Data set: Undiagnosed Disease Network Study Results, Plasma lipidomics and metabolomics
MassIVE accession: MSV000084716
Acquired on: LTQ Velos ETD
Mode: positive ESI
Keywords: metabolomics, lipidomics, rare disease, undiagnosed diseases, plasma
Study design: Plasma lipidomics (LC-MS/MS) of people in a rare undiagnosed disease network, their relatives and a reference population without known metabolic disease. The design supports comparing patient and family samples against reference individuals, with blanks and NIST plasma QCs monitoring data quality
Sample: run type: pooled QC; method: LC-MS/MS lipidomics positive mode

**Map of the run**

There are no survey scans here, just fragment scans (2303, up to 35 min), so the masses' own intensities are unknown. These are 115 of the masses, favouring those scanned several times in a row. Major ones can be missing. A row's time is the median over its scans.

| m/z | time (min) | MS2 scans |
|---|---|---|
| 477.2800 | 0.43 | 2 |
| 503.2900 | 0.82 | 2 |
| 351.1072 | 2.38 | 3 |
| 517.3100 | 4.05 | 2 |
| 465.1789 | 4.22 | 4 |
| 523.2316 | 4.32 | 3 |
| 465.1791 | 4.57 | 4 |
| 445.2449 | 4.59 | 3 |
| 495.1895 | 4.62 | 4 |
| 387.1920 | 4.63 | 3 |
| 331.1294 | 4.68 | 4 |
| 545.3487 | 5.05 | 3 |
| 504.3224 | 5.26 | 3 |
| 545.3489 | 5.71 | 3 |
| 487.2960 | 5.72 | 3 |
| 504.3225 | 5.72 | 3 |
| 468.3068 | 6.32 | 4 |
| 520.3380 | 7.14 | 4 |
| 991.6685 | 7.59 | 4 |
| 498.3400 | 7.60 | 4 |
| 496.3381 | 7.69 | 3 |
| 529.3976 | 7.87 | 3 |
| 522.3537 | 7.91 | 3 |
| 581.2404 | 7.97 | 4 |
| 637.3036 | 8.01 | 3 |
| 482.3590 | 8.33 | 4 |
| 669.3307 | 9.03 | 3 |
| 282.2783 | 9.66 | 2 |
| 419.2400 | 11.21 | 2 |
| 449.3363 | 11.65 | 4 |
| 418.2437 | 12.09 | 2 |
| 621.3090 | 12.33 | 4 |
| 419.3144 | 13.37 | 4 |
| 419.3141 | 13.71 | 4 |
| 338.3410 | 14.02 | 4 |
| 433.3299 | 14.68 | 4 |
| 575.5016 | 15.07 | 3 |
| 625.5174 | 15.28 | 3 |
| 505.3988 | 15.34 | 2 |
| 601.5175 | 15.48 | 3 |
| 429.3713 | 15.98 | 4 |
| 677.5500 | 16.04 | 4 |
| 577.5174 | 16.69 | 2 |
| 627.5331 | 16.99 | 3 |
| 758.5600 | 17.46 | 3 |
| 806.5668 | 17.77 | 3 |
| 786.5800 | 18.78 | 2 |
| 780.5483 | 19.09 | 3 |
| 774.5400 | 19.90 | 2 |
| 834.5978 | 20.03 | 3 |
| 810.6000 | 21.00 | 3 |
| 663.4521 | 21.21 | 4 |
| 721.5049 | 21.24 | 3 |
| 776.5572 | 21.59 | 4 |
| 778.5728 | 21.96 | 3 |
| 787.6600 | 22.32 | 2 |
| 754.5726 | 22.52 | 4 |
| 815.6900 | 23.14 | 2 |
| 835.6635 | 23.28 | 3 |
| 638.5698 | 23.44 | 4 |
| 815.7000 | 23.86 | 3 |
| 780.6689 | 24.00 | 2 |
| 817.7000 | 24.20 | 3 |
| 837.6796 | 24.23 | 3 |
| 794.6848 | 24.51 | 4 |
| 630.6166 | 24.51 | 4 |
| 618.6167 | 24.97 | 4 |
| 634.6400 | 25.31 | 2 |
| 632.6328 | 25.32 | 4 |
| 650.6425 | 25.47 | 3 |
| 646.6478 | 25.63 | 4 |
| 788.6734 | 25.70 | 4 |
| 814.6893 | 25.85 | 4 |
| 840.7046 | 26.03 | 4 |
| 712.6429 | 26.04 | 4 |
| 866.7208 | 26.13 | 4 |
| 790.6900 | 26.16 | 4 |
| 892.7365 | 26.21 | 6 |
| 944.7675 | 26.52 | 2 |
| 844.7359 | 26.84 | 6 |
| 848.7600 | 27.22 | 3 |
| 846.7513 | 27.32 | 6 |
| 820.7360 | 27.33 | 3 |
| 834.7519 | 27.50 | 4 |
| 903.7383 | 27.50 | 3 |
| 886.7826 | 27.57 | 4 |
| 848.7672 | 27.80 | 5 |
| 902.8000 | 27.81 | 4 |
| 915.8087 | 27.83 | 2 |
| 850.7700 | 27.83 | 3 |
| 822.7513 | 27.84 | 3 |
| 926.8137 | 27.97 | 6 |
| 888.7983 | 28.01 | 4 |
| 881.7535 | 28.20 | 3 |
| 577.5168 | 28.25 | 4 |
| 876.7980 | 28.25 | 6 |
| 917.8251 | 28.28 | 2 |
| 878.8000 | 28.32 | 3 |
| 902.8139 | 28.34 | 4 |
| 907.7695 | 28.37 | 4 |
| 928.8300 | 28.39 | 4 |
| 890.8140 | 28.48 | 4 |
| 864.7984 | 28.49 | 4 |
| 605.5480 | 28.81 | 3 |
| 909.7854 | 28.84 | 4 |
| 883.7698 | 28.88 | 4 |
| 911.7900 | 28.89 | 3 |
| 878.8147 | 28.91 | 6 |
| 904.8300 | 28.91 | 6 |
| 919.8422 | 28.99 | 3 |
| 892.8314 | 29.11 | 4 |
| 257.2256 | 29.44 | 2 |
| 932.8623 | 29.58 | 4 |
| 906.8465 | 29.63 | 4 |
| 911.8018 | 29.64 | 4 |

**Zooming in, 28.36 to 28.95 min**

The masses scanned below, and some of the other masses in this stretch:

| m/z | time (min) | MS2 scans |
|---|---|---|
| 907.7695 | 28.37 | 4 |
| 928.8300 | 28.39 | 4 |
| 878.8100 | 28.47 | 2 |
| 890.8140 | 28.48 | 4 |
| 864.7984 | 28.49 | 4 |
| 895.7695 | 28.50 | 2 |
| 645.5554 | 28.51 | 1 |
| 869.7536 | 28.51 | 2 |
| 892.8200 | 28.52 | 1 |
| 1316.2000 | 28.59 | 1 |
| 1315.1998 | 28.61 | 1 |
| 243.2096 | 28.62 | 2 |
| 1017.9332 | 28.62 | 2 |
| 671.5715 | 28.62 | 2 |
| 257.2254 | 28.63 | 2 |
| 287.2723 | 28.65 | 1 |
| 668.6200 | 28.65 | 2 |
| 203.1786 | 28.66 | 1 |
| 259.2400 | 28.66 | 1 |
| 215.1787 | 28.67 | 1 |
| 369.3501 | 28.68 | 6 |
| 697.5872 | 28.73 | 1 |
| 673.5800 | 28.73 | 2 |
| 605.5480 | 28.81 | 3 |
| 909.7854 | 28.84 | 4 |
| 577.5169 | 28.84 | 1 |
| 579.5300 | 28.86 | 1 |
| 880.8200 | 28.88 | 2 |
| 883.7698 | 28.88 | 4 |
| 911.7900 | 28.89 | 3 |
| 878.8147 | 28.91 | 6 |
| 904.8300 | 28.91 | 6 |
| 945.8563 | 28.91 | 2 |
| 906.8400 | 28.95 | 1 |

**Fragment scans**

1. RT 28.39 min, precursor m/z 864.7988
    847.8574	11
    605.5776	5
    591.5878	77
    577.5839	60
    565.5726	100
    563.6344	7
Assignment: Composition C54H106NO6+; not identified further. A better scan would help confirm this.

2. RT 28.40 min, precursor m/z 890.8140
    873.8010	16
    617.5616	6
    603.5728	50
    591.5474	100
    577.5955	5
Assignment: Composition C56H108NO6+; not identified further. A better scan would help confirm this.

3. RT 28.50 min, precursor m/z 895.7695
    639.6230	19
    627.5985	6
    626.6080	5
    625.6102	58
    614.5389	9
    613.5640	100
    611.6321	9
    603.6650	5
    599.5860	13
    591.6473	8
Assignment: Composition C56H104NaO6+; not identified further. A better scan would help confirm this.

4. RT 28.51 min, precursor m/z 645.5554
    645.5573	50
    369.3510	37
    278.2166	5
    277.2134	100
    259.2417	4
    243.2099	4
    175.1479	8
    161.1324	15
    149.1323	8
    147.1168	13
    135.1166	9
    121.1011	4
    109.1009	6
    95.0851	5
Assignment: A weak lead: CE 16:1, C43H74O2, [M+Na]+.

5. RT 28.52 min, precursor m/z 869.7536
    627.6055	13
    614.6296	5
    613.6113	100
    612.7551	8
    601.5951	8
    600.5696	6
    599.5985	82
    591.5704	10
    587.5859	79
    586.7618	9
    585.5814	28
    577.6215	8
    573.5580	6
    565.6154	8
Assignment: Composition C54H102NaO6+; not identified further. A better scan would help confirm this.

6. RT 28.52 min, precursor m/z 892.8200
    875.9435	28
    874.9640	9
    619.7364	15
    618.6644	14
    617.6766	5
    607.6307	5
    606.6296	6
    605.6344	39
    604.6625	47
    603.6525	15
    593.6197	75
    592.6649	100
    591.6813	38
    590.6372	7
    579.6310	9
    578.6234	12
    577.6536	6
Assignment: Composition C56H108NO6+; not identified further. The selected precursor is its M+2 isotope peak.

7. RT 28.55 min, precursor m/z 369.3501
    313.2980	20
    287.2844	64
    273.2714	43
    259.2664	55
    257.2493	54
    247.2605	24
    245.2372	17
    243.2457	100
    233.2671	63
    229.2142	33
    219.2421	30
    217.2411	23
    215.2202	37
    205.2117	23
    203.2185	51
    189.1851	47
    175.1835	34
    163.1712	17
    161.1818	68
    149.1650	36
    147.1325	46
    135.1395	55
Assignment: Composition C27H45+; not identified further. A better scan would help confirm this. Some main peaks are unassigned, so the spectrum may be mixed.

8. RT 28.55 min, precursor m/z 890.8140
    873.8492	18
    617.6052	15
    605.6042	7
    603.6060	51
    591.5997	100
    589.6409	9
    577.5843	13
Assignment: Ion formula probably C56H108NO6+.

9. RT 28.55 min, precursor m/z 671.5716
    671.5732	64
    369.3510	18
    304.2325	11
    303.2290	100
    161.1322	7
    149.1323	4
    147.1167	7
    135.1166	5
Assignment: A weak lead: CE 18:2, C45H76O2, [M+Na]+.

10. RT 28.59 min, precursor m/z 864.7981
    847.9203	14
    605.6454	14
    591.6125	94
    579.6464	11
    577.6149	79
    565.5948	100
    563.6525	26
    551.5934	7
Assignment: Composition C54H106NO6+; not identified further. A better scan would help confirm this.

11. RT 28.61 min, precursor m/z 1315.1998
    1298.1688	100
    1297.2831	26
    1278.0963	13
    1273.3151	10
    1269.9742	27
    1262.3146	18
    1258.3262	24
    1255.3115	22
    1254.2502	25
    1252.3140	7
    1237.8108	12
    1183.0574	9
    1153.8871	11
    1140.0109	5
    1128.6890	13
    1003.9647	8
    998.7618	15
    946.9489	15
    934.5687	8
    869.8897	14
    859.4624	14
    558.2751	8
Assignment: Ion formula probably C90H156NO4+. Another ion of the same compound would help confirm this.

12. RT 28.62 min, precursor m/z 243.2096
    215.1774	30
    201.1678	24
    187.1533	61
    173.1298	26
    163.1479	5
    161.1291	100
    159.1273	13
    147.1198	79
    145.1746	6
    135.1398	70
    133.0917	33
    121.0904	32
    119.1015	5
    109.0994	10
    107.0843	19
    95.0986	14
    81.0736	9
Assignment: Composition C18H27+; not identified further. A better scan would help confirm this. Some main peaks are unassigned, so the spectrum may be mixed.

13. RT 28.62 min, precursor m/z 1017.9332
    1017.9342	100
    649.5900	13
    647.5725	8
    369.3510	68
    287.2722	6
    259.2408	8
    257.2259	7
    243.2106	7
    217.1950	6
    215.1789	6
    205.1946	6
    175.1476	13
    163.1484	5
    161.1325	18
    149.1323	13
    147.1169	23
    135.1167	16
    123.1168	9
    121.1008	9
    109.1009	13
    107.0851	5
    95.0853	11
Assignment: Low-mass fragments fit 161.1325 C12H17+, 149.1323 C11H17+, 147.1169 C11H15+, 135.1167 C10H15+, 109.1009 C8H13+. No confident formula. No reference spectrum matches.

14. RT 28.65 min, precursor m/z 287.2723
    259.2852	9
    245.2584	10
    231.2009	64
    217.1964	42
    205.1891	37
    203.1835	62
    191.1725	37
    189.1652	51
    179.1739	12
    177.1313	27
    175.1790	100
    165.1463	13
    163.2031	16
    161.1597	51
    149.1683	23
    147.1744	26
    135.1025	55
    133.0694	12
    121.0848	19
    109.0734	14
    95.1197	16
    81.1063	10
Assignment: Composition C21H35+; not identified further. A better scan would help confirm this. Some main peaks are unassigned, so the spectrum may be mixed.

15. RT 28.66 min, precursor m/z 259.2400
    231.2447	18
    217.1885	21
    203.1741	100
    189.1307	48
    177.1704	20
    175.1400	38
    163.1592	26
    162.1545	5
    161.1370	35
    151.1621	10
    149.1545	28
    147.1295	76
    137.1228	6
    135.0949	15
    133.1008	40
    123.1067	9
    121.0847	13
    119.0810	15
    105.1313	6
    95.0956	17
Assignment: Precursor loses CO to 231.2447. Low-mass fragments fit 133.1008 C10H13+. No confident formula. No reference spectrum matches.

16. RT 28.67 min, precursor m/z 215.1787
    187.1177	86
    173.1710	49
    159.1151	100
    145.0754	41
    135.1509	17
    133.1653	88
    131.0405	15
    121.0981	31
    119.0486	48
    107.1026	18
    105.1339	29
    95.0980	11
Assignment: No confident formula. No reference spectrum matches.

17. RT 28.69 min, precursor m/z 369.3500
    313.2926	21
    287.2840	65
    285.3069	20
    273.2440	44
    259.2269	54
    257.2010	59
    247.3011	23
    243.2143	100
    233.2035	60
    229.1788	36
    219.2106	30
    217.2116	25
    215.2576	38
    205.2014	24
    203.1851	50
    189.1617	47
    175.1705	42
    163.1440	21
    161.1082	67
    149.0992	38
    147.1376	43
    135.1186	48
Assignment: Low-mass fragments fit 163.1440 C7H19N2O2+, 147.1376 C8H19O2+. No confident formula. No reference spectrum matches.

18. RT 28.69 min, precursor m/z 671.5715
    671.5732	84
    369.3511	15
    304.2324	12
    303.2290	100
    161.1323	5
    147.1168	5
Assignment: A weak lead: CE 18:2, C45H76O2, [M+Na]+.

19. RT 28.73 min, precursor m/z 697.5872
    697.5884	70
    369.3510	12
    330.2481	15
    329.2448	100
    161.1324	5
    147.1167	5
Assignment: Ion C47H78NaO2+, likely [M+Na]+ of C47H78O2; structure open. Likely class: Steroids and steroid derivatives.

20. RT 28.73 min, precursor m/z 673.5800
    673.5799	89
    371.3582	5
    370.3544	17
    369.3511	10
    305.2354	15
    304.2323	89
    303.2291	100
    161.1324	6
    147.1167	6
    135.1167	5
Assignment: Low-mass fragments fit 161.1324 C12H17+, 147.1167 C11H15+. No confident formula. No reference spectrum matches.

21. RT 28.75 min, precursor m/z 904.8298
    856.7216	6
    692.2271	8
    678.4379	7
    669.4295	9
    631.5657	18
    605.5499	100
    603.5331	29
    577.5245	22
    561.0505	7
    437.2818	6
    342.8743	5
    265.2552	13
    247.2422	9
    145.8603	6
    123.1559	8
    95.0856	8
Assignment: Level 3: TG 54:2 | C57H106O6 | [M+NH4]+. Sum composition; the individual chains are not resolved.

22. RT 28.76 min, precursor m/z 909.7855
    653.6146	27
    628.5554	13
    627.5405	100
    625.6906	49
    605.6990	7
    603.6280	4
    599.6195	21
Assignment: Elutes with scan 21, and the two masses fit one molecule, C57H106O6, as [M+NH4]+ there and [M+Na]+ here. The ion is then C57H106NaO6+.

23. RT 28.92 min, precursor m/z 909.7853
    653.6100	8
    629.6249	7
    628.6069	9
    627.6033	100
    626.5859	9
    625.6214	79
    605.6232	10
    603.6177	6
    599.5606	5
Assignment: Comes out with scan 21, and the two masses fit one molecule, C57H106O6, as [M+NH4]+ there and [M+Na]+ here. That would make the ion C57H106NaO6+.

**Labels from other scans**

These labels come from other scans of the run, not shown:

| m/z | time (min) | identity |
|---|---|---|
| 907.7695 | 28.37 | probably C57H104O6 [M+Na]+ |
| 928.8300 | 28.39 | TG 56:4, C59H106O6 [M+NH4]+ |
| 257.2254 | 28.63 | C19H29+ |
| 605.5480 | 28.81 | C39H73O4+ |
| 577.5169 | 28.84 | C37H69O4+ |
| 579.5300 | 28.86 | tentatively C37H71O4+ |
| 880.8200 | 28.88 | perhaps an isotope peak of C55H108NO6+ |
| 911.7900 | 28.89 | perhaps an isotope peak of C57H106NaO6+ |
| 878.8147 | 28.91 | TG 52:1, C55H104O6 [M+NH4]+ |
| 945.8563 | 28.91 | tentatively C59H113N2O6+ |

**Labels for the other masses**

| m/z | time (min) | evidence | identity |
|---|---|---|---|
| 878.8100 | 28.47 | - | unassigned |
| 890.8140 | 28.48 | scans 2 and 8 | probably C56H108NO6+ |
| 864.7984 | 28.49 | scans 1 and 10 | probably C54H106NO6+ |
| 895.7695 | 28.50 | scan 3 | probably C56H104NaO6+ |
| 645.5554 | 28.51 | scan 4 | tentatively CE 16:1, C43H74O2 [M+Na]+ |
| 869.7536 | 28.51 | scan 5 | probably C54H102NaO6+ |
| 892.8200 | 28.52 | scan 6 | perhaps an isotope peak of C56H108NO6+ |
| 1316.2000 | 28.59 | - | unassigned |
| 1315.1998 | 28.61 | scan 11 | tentatively C90H156NO4+ |
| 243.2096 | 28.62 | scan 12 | probably C18H27+ (the spectrum may be mixed) |
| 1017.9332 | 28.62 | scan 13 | unassigned |
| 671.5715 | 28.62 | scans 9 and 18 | tentatively CE 18:2, C45H76O2 [M+Na]+ |
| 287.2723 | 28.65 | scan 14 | probably C21H35+ (the spectrum may be mixed) |
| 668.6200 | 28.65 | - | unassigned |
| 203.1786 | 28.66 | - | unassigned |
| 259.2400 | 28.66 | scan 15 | unassigned |
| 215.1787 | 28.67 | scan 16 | unassigned |
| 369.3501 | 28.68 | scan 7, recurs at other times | probably C27H45+ (the spectrum may be mixed) (perhaps background, or a peak's tail) |
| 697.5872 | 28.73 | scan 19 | probably C47H78O2 [M+Na]+ |
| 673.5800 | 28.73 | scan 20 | unassigned |
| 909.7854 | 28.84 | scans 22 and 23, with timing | probably [M+Na]+ of the molecule that gives 904.8300 (TG 54:2) |
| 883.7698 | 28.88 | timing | probably [M+Na]+ of the molecule that gives 878.8147 (TG 52:1) |
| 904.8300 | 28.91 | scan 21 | TG 54:2, C57H106O6 [M+NH4]+ |
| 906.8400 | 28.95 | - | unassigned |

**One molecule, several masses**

- At 28.91 min, 2 masses probably come from one molecule, TG 52:1 (C55H104O6): 878.8147 [M+NH4]+ and 883.7698 [M+Na]+.
- At 28.91 min, 2 masses probably come from one molecule, TG 54:2 (C57H106O6): 904.8300 [M+NH4]+ and 909.7854 [M+Na]+.